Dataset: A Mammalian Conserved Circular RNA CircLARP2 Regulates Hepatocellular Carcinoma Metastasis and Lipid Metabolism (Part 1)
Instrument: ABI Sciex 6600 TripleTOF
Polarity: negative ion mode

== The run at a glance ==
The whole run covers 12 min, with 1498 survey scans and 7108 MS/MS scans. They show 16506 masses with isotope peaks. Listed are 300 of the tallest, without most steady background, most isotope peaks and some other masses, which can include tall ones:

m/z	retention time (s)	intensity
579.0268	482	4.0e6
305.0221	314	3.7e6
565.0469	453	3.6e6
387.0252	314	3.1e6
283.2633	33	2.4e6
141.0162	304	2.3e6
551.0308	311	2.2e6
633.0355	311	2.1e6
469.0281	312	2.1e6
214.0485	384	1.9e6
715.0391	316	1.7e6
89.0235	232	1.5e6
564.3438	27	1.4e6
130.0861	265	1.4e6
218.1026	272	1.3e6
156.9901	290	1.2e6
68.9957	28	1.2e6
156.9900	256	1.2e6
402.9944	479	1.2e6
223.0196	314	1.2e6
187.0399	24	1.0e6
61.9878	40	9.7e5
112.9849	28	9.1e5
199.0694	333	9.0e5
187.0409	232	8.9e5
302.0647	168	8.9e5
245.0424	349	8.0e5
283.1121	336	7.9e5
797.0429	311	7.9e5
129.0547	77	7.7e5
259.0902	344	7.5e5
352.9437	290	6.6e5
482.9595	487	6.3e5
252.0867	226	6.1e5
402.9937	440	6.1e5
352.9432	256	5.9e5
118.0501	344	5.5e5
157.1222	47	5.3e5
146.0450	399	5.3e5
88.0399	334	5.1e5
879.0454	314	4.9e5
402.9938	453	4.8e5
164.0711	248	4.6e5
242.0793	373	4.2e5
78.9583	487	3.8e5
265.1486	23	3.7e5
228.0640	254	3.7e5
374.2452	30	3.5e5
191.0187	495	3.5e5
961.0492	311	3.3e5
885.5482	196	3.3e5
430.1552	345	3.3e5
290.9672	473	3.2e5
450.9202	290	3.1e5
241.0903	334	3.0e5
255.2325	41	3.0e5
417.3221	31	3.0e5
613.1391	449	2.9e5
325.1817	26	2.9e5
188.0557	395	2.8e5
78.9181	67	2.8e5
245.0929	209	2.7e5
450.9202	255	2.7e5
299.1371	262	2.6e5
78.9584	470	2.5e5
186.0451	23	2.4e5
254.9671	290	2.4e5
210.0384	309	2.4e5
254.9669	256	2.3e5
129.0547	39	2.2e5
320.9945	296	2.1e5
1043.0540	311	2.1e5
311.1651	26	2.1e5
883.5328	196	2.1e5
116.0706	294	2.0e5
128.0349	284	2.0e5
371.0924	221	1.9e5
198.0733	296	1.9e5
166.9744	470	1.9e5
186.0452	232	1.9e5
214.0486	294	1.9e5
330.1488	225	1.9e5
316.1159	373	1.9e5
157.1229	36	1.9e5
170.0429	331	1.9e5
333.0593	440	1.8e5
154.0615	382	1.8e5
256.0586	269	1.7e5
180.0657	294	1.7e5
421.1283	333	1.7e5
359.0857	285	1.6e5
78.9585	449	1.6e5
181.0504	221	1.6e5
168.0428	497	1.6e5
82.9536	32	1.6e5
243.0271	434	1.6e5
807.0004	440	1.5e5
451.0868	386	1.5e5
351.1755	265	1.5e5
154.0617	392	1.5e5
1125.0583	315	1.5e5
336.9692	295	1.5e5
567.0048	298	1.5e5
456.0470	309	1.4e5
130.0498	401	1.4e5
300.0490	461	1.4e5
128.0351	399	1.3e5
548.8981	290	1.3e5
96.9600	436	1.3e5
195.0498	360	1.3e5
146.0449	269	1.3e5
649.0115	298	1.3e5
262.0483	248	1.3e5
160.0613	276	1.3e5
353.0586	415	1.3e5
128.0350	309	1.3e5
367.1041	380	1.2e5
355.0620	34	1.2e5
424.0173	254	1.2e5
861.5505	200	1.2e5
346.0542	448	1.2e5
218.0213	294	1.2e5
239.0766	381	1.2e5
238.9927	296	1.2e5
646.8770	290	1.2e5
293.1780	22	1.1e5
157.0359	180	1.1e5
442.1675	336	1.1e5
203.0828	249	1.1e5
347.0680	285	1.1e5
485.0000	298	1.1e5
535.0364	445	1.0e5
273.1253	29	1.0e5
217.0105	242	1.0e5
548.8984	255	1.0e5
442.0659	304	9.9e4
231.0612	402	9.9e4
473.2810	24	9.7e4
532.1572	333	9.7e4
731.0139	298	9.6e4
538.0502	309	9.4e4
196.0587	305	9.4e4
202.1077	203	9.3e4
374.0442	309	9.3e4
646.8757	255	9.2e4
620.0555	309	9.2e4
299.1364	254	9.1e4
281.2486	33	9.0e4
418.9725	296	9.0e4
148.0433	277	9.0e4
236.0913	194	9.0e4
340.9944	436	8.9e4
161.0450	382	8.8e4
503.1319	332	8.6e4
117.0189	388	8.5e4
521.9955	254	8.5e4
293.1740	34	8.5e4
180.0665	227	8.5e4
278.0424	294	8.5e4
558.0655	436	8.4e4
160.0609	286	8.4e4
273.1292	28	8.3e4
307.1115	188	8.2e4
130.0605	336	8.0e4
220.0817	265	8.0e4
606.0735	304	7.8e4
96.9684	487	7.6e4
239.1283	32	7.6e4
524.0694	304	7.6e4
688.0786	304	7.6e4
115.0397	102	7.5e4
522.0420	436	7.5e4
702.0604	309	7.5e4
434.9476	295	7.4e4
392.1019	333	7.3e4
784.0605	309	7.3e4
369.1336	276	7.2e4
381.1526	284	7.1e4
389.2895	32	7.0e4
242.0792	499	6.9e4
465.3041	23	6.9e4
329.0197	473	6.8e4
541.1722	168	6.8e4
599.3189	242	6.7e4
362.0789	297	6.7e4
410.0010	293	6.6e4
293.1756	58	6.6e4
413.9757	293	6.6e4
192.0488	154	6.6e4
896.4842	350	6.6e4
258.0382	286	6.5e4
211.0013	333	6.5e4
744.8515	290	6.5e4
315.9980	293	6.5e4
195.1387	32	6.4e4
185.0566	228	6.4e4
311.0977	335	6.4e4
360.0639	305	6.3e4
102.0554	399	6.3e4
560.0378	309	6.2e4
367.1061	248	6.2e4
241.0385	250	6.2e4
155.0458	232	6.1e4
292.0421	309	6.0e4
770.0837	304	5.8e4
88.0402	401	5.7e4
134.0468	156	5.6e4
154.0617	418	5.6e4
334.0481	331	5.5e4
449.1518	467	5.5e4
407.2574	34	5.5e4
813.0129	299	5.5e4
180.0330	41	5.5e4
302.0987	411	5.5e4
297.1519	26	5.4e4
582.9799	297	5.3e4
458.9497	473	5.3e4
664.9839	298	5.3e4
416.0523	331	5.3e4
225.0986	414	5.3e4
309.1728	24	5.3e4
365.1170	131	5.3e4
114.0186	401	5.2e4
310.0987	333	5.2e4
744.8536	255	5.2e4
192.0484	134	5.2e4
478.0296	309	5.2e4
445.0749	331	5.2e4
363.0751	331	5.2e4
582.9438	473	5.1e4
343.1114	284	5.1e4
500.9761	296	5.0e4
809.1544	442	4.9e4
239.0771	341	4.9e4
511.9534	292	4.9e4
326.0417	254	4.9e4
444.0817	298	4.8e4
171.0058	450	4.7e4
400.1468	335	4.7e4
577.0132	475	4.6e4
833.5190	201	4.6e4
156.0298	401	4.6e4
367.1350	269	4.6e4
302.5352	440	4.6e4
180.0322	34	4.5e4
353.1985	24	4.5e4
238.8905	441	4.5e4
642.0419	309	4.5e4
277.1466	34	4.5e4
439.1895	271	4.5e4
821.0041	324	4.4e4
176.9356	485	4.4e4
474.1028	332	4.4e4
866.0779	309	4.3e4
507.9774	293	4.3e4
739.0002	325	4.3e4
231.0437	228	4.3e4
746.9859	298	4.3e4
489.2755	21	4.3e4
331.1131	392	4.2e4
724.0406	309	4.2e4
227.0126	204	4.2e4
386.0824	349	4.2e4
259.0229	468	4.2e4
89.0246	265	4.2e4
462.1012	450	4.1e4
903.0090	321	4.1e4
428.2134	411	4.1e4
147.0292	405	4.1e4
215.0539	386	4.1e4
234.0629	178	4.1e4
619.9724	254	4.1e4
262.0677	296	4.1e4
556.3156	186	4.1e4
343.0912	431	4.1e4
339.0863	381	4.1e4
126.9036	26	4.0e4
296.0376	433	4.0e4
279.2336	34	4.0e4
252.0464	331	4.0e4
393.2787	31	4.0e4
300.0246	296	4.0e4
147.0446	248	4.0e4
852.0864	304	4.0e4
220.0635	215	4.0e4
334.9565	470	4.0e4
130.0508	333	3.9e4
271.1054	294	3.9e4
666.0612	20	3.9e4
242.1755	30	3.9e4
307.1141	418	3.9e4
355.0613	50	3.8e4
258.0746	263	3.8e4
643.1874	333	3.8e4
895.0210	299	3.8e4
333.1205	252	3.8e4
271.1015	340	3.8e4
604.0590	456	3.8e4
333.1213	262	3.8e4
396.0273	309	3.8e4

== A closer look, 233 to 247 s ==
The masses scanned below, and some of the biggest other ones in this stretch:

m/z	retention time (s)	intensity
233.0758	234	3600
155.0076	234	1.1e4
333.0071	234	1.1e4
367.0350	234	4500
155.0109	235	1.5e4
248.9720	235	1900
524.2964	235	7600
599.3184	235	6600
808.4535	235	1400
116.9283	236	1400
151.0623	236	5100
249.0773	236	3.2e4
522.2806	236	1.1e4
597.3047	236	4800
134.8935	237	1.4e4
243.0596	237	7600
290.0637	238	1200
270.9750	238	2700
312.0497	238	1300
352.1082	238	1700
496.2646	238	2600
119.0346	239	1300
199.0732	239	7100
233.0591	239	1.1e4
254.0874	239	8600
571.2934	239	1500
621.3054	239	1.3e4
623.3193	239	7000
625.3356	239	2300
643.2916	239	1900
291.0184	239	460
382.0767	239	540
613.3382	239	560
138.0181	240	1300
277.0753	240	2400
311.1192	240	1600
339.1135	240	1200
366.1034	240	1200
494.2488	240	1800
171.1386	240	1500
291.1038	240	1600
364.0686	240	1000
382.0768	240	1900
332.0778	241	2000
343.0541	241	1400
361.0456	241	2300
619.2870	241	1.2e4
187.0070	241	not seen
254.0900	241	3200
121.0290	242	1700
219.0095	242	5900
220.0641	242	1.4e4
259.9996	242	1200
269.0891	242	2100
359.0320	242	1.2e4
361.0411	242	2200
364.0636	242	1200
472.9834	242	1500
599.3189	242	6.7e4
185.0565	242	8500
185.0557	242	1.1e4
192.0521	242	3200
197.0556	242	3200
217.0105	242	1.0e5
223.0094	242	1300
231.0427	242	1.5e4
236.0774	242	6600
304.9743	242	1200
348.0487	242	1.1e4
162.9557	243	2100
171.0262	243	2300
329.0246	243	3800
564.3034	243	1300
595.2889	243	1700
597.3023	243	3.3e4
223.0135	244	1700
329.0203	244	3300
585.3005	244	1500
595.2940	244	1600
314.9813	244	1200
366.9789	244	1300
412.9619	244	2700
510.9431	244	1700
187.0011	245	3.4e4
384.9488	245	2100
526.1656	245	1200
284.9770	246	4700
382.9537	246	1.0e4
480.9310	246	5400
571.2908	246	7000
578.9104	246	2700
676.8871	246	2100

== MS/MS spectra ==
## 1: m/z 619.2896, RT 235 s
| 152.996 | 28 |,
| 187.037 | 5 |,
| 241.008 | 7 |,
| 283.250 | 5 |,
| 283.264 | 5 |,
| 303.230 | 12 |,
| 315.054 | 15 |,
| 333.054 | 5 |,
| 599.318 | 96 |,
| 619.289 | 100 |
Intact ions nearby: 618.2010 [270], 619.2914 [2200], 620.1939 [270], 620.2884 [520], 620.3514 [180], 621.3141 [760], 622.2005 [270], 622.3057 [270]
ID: Composition C27H49NaO12P-; not identified further. This ion alone may not settle the call.

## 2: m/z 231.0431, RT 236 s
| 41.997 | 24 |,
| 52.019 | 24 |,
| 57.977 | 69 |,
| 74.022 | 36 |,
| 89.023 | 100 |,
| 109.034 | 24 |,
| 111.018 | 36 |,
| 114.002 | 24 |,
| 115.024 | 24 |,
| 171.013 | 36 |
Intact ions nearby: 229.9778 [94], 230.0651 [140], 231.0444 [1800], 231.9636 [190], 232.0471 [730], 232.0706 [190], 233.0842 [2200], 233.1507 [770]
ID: Fragments with one fitting formula: 89.023 C3H5O3-, 52.019 C3H2N-.

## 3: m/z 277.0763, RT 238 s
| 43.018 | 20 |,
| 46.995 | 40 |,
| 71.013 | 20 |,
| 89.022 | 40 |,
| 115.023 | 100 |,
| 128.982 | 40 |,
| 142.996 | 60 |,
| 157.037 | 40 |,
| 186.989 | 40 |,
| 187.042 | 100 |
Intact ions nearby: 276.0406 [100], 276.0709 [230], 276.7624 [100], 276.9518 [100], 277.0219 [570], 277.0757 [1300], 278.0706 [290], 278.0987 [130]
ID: Neutral losses: C6H10O5 to 115.023. Fragments with one fitting formula: 71.013 C3H3O2-, 43.018 C2H3O-.

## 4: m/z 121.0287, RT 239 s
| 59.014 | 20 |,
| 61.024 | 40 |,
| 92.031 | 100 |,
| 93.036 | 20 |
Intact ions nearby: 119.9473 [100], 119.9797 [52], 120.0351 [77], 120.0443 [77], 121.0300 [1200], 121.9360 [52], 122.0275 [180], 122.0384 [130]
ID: Composition C7H5O2-; not identified further. This scan alone may not settle the call. Some main peaks are unassigned, so the spectrum may be mixed.

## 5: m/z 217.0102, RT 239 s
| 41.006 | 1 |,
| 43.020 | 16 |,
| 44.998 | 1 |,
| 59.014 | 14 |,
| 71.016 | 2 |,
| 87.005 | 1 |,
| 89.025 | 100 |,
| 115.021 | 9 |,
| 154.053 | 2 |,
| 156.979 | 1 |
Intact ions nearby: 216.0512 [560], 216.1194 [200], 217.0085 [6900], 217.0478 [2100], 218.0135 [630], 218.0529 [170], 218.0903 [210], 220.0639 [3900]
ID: Ion formula probably C4H10O8P-. Possibly formed in the source. Confidence 0.63.
Peak assignments:
- 43.020: C2H3O-
- 59.014: C2H3O2-
- 89.025: C3H5O3-

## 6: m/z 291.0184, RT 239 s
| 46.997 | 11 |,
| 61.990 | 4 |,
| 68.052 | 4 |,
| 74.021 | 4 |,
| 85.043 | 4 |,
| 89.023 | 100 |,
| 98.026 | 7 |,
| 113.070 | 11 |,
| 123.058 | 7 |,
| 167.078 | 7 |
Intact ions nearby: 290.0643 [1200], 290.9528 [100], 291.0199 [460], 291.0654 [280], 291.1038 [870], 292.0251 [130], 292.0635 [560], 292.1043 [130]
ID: Fragments with one fitting formula: 98.026 C4H4NO2-, 89.023 C3H5O3-. The spectrum may be mixed.

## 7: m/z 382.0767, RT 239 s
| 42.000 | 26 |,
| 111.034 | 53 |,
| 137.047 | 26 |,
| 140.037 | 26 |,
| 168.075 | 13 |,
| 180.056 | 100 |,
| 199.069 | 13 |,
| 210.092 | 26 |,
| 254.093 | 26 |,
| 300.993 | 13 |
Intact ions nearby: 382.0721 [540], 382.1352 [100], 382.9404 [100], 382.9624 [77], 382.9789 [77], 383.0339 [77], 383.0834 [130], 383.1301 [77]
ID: No confident match or formula.

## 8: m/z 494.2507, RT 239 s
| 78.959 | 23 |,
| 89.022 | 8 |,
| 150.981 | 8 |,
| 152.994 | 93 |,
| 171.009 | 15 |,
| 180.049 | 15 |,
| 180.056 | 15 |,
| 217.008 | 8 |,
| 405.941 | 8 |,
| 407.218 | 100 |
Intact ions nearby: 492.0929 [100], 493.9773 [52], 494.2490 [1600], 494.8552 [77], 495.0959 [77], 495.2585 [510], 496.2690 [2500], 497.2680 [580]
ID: Probably LPS 16:1, C22H42NO9P, as [M-H]-. Confidence 0.87.
Peak assignments:
- 78.959: O3P-
- 150.981: C3H4O5P-
- 217.008: C11H6O3P-
- 407.218: C19H36O7P- (loss of C3H5NO2)

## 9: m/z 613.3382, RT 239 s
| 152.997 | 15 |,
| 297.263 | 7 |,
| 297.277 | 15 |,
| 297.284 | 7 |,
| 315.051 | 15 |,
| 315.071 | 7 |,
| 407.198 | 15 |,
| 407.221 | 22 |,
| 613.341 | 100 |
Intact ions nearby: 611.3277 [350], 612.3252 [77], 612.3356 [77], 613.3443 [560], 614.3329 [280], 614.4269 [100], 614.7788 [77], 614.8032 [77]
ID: A weak lead: LPI 19:0, C28H55O12P, [M-H]-.

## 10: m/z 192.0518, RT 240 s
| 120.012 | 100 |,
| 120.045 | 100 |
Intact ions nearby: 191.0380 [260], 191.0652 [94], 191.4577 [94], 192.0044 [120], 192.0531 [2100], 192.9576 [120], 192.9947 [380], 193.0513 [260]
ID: Ion formula probably C7H6N5O2-. This scan alone may not settle the call.

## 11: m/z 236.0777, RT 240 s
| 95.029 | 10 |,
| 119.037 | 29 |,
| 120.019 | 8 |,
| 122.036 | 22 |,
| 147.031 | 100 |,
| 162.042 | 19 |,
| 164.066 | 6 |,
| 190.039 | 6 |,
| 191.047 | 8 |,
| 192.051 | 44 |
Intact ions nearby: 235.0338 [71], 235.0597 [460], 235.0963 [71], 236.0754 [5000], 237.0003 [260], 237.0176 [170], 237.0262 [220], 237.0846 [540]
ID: Composition C9H10N5O3-; not identified further. Confidence 0.91.
Peak assignments:
- 119.037: C5H3N4-
- 122.036: C5H4N3O-
- 162.042: C6H4N5O- (loss of C3H6O2)

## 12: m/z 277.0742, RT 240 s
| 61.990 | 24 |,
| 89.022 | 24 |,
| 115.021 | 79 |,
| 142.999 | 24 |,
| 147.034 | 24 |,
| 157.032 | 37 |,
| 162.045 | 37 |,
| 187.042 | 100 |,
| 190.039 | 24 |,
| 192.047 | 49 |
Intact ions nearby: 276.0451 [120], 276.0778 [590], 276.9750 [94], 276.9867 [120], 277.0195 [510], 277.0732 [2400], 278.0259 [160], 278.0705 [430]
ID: Neutral losses: C6H10O5 to 115.021. Fragments with one fitting formula: 142.999 C5H3O5-.

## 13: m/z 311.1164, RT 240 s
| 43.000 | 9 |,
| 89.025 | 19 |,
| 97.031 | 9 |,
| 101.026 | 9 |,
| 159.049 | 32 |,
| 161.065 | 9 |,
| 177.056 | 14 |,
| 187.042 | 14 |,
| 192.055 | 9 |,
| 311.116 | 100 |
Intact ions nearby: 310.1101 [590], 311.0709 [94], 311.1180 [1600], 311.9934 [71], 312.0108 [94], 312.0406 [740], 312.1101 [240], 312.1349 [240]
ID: Fragments with one fitting formula: 89.025 C3H5O3-.

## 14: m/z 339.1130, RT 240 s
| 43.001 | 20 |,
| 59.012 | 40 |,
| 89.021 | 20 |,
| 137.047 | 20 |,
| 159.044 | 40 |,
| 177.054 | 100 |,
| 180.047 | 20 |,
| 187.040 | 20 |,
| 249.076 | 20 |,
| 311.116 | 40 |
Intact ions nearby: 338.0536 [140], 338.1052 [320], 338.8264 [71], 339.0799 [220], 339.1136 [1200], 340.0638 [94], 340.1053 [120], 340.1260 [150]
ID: Ranked ion formulas (unconfirmed): C14H19N4O4S- 0.30.

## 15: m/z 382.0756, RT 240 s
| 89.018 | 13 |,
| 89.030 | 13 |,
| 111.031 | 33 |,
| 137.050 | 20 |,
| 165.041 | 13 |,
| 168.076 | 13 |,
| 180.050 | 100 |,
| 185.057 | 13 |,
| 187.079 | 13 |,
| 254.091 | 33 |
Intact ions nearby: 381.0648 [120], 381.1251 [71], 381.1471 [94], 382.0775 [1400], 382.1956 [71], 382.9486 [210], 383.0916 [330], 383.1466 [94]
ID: Ranked ion formulas (unconfirmed): C12H20N3O7S2- 0.14.

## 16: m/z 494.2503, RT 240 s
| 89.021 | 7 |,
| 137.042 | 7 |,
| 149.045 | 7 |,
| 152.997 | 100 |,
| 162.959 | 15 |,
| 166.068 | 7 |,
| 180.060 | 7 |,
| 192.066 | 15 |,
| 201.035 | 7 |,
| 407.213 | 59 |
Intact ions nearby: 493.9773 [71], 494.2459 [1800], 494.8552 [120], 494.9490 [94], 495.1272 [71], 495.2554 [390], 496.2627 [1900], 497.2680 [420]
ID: Probably LPS 16:1, C22H42NO9P, as [M-H]-. This scan alone may not settle the call. Confidence 0.84.
Peak assignments:
- 149.045: C5H9O5-
- 192.066: C10H10NO3-

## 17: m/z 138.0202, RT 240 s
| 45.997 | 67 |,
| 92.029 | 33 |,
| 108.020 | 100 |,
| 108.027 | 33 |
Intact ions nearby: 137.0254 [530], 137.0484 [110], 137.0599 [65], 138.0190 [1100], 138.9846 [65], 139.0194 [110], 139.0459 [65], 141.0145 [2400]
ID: Composition C6H4NO3-; not identified further. This scan alone may not settle the call. Some main peaks are unassigned, so the spectrum may be mixed.

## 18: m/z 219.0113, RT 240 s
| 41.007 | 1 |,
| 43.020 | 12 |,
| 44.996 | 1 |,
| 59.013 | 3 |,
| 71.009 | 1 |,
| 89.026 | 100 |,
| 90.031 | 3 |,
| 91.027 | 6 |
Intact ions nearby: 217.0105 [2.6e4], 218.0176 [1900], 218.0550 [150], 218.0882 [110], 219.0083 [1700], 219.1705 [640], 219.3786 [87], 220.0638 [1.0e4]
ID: Fragments with one fitting formula: 43.020 C2H3O-. Ranked ion formulas (unconfirmed): C6H8ClN4OS- 0.17.

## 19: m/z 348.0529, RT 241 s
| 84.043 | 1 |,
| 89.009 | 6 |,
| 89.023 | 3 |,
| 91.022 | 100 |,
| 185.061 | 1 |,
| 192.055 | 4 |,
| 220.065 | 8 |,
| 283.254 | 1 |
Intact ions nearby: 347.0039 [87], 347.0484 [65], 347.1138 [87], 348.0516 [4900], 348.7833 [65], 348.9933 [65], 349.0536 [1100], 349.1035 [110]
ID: No confident match or formula.

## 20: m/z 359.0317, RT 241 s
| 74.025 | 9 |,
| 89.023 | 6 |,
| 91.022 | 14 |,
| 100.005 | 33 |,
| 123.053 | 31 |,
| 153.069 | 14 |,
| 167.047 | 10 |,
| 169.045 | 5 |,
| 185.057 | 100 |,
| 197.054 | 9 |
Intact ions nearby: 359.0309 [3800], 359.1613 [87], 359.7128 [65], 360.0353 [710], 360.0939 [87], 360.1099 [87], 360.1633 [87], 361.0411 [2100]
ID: Fragments with one fitting formula: 100.005 C3H2NO3-, 89.023 C3H5O3-, 74.025 C2H4NO2-. Ranked ion formulas (unconfirmed): C9H16N2O9PS- 0.09.

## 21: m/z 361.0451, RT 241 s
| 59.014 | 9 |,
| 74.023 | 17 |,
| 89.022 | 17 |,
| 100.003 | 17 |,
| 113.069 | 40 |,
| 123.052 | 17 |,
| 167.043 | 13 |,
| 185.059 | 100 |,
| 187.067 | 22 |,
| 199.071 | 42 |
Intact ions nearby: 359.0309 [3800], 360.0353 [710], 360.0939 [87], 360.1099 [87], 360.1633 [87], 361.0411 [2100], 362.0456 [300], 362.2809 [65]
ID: Fragments with one fitting formula: 100.003 C3H2NO3-, 59.014 C2H3O2-.

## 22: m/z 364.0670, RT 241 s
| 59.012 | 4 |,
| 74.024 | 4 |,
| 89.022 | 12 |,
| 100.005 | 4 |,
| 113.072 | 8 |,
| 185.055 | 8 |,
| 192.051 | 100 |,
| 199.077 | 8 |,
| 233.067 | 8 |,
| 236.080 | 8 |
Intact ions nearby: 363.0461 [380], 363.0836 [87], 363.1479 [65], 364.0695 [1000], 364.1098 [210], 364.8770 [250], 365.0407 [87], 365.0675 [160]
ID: Fragments with one fitting formula: 113.072 C5H9N2O-. Ranked ion formulas (unconfirmed): C10H15N5O8P- 0.44.

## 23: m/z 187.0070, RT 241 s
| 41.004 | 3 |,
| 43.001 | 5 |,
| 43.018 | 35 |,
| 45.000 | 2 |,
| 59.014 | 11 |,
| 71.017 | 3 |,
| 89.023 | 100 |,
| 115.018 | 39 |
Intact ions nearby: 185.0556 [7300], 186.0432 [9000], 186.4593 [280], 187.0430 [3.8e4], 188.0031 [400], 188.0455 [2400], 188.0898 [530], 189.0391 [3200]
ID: Ion formula probably C7H7O4S-. Confidence 0.51.
Structure candidates for C7H8O4S [M-H]-, most likely first:
- 2-oxobut-3-enethioyl 2-hydroxypropanoate, C=CC(=O)C(=S)OC(=O)C(C)O: 0.20
- none of these: 0.80
Peak assignments:
- 43.018: C2H3O-
- 59.014: C2H3O2-
- 89.023: C3H5O3- (loss of C4H2OS)

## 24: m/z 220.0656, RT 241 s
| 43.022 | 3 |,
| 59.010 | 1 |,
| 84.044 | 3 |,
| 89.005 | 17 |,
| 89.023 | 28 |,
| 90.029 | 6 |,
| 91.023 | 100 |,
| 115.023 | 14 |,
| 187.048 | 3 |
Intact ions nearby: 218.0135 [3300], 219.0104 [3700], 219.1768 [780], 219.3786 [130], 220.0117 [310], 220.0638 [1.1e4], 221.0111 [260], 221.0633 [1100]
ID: C8H14NO4S-; most likely C8H15NO4S as [M-H]-. No structure assigned. This scan alone may not settle the call. Confidence 0.93.
Structure candidates for C8H15NO4S [M-H]-, most likely first:
- N-Acetyl-S- (3-hydroxypropyl)-cysteine, CC(=O)NC(CSCCCO)C(=O)O: 0.41
- N-Acetyl-S-(2-hydroxypropyl)-cysteine, CC(=O)NC(CSCC(C)O)C(=O)O: 0.17
- none of these: 0.42
Peak assignments:
- 89.023: C3H5O3-
- 91.023: C3H7OS-
- 115.023: C5H7OS-

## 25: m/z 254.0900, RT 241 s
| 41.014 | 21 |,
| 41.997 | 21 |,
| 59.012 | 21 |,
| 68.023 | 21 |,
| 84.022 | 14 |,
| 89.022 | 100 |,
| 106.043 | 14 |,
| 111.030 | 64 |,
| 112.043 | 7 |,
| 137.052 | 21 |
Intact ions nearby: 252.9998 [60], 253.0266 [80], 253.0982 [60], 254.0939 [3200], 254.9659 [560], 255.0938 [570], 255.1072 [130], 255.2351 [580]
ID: Ion formula probably C9H12N5O4-. Confidence 0.65.

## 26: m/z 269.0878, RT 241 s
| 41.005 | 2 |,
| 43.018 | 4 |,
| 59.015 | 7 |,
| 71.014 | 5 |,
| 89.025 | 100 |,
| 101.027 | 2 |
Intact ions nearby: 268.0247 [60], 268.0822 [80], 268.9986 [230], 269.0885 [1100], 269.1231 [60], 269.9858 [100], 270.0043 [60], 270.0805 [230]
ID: Composition C9H17O9-; not identified further. Confidence 0.99.
Peak assignments:
- 59.015: C2H3O2-
- 71.014: C3H3O2-
- 89.025: C3H5O3-

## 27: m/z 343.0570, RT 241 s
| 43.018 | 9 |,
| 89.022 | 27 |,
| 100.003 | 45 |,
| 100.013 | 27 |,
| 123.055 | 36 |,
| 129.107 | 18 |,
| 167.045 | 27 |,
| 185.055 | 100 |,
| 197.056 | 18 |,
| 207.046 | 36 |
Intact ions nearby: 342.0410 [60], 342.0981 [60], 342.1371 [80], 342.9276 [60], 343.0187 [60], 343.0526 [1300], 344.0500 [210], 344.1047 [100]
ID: Fragments with one fitting formula: 100.003 C3H2NO3-, 43.018 C2H3O-.

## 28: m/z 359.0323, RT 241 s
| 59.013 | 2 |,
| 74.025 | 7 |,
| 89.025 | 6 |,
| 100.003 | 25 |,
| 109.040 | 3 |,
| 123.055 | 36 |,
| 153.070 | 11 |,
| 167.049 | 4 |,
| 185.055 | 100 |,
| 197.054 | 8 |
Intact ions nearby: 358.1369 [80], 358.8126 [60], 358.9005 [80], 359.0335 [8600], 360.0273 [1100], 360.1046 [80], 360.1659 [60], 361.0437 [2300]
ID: Fragments with one fitting formula: 100.003 C3H2NO3-, 89.025 C3H5O3-, 74.025 C2H4NO2-.

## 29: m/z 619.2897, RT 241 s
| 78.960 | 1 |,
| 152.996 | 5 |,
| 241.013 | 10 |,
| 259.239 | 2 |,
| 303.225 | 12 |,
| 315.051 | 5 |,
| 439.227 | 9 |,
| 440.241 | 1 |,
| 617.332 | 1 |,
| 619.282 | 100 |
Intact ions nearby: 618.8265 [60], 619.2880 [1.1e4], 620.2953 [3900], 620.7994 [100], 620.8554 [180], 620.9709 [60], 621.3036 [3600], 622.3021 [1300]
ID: Level 3: C29H49O12P | [M-H]- | LPI 20:4 or isomer. Double-bond position and branching are not determined.
Peak assignments:
- 78.960: O3P-
- 152.996: C3H6O5P-
- 439.227: C23H36O6P-
- 619.282: C29H48O12P- precursor

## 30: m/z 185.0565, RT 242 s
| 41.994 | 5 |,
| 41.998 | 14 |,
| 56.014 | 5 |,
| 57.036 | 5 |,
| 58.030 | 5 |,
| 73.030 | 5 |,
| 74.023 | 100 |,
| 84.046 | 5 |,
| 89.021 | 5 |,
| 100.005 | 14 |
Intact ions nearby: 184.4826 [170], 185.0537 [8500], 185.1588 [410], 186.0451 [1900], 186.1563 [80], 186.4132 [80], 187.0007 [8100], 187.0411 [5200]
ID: C7H9N2O4-; most likely C7H10N2O4 as [M-H]-. No structure assigned. Some main peaks are unassigned, so the spectrum may be mixed.

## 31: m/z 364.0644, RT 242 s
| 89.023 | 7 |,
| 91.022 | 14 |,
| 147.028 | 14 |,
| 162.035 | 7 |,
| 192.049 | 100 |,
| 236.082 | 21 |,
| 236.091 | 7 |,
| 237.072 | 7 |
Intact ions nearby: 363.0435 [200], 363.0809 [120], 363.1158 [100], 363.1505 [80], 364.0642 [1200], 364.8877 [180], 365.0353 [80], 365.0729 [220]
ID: Fragments with one fitting formula: 89.023 C3H5O3-. Ranked ion formulas (unconfirmed): C12H18N3O6S2- 0.19.

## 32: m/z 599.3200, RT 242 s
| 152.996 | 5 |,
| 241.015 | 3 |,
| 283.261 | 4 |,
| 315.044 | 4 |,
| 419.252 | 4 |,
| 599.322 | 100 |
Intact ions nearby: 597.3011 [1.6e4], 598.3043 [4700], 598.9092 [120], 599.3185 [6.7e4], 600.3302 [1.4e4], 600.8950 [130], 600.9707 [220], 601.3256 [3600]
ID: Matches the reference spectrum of LPI 18:0: C27H53O12P, ion [M-H]-.
Peak assignments:
- 152.996: C3H6O5P-
- 599.322: C27H52O12P- precursor

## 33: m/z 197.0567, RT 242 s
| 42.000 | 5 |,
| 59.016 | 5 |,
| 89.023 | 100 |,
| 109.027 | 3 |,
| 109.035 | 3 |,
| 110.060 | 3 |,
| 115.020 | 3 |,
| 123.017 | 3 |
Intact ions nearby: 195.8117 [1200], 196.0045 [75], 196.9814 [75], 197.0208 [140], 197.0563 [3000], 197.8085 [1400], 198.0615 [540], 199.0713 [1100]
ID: Ion formula probably C8H9N2O4-. This scan alone may not settle the call. Confidence 0.73.
Peak assignments:
- 42.000: CNO-
- 89.023: C3H5O3-

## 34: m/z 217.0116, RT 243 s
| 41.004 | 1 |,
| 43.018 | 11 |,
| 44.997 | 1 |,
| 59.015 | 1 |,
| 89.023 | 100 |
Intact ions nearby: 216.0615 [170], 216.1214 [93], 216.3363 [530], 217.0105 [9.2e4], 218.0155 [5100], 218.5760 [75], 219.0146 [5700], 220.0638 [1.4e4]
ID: Ranked ion formulas (unconfirmed): C4H10O8P- 0.82. If right, neutral C4H11O8P, [M-H]-. If C4H10O8P-: assigned product ions: 89.023 C3H5O3-, 43.018 C2H3O-.

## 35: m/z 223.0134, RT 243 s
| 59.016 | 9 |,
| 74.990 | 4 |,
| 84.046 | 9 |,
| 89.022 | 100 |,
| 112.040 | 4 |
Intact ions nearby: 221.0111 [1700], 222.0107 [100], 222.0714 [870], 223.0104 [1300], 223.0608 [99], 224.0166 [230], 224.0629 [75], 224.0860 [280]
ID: Ranked ion formulas (unconfirmed): C12H6ClF2- 0.76. If right, neutral C12H7ClF2, [M-H]-.

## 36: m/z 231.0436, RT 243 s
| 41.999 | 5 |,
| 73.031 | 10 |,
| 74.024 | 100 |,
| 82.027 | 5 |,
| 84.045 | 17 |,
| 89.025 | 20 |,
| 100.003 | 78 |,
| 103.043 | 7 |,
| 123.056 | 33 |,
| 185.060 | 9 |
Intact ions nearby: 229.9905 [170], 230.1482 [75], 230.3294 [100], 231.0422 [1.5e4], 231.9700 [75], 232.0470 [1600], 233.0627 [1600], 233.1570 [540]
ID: C8H11N2O4S-; most likely C8H12N2O4S as [M-H]-. No structure assigned. Confidence 0.93.
Peak assignments:
- 41.999: CNO-
- 74.024: C2H4NO2-
- 84.045: C4H6NO-
- 89.025: C3H5O3-
- 100.003: C3H2NO3-
- 123.056: C6H7N2O-

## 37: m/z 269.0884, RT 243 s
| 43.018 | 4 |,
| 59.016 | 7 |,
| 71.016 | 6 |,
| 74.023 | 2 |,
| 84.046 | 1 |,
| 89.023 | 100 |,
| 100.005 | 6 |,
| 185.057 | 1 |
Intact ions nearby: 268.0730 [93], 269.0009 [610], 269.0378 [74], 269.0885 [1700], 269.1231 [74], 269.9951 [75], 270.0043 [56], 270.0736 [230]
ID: Composition C9H17O9-; not identified further. Confidence 0.99.
Peak assignments:
- 89.023: C3H5O3-

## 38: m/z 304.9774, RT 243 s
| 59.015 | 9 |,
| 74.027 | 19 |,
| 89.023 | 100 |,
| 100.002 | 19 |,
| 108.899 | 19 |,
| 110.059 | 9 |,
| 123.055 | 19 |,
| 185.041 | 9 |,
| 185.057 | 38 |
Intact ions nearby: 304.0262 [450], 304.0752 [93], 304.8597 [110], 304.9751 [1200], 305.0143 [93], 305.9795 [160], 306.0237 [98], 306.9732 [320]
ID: Ion formula probably C9H5O12-. Possibly formed in the source. Some main peaks are unassigned, so the spectrum may be mixed.

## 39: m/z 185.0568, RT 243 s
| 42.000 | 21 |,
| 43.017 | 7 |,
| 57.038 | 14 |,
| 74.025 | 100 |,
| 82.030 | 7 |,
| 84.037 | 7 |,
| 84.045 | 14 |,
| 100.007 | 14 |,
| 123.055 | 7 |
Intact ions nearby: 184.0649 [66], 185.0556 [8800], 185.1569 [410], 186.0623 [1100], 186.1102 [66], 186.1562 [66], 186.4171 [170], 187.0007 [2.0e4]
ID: Composition C7H9N2O4-; not identified further. Confidence 0.98.
Peak assignments:
- 42.000: CNO-
- 74.025: C2H4NO2-
- 82.030: C4H4NO-
- 84.045: C4H6NO-

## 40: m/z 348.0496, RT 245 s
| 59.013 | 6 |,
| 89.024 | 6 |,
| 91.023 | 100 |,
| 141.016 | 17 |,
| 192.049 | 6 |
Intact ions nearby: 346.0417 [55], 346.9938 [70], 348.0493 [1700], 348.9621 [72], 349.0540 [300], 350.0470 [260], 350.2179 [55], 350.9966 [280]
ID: Fragments with one fitting formula: 89.024 C3H5O3-, 59.013 C2H3O2-. Ranked ion formulas (unconfirmed): C11H14N3O8S- 0.29.

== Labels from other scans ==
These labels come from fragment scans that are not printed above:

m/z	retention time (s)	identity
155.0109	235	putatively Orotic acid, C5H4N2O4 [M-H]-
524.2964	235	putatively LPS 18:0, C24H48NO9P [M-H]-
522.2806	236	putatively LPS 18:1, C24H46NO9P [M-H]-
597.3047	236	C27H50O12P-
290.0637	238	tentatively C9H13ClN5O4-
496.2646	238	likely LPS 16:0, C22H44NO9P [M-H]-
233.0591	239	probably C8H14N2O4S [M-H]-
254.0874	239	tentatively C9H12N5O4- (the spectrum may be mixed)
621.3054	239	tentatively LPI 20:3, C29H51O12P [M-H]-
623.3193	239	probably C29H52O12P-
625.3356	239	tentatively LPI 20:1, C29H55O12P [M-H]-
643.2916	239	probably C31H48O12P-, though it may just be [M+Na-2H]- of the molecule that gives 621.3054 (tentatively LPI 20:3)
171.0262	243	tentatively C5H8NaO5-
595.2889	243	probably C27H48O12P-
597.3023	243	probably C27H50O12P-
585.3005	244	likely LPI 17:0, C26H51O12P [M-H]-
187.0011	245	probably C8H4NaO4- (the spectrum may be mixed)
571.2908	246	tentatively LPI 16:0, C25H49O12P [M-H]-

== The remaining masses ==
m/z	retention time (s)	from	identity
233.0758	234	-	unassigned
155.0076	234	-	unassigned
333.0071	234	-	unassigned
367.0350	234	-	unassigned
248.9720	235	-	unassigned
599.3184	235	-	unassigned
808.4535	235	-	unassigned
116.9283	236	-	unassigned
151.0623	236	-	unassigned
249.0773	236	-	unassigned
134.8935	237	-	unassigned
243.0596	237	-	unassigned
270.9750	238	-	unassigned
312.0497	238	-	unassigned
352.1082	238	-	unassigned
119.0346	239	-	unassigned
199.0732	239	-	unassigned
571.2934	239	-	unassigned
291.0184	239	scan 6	unassigned
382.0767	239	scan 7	unassigned
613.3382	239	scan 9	tentatively LPI 19:0, C28H55O12P [M-H]-
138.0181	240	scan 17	probably C6H4NO3- (the spectrum may be mixed)
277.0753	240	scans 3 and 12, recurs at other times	unassigned (perhaps background, or a peak's tail)
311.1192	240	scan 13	unassigned
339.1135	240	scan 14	unassigned
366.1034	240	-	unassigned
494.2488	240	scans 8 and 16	likely LPS 16:1, C22H42NO9P [M-H]-
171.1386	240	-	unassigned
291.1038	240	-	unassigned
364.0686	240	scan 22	unassigned
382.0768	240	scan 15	unassigned
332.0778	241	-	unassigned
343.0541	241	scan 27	unassigned
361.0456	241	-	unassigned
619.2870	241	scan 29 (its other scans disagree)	tentatively LPI 20:4 or an isomer, C29H49O12P [M-H]-
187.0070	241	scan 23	tentatively C7H7O4S- (not in the survey scan, so doubtful)
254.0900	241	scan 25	tentatively C9H12N5O4-
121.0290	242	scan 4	probably C7H5O2- (the spectrum may be mixed)
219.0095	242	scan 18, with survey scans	probably an isotope peak of 217.0105
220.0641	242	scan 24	probably C8H15NO4S [M-H]-
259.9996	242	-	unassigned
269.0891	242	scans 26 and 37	C9H17O9-
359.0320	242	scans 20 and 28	unassigned
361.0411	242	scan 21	unassigned
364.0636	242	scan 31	unassigned
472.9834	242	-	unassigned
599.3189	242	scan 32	putatively LPI 18:0, C27H53O12P [M-H]-
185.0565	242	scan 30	probably C7H10N2O4 [M-H]- (the spectrum may be mixed)
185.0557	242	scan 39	C7H9N2O4-
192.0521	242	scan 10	tentatively C7H6N5O2-
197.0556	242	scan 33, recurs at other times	tentatively C8H9N2O4- (perhaps background, or a peak's tail)
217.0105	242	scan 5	tentatively C4H10O8P-
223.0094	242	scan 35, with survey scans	probably an isotope peak of 221.0110
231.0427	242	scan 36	probably C8H12N2O4S [M-H]-
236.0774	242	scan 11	C9H10N5O3-
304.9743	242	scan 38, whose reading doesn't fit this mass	unassigned
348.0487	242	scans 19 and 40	unassigned
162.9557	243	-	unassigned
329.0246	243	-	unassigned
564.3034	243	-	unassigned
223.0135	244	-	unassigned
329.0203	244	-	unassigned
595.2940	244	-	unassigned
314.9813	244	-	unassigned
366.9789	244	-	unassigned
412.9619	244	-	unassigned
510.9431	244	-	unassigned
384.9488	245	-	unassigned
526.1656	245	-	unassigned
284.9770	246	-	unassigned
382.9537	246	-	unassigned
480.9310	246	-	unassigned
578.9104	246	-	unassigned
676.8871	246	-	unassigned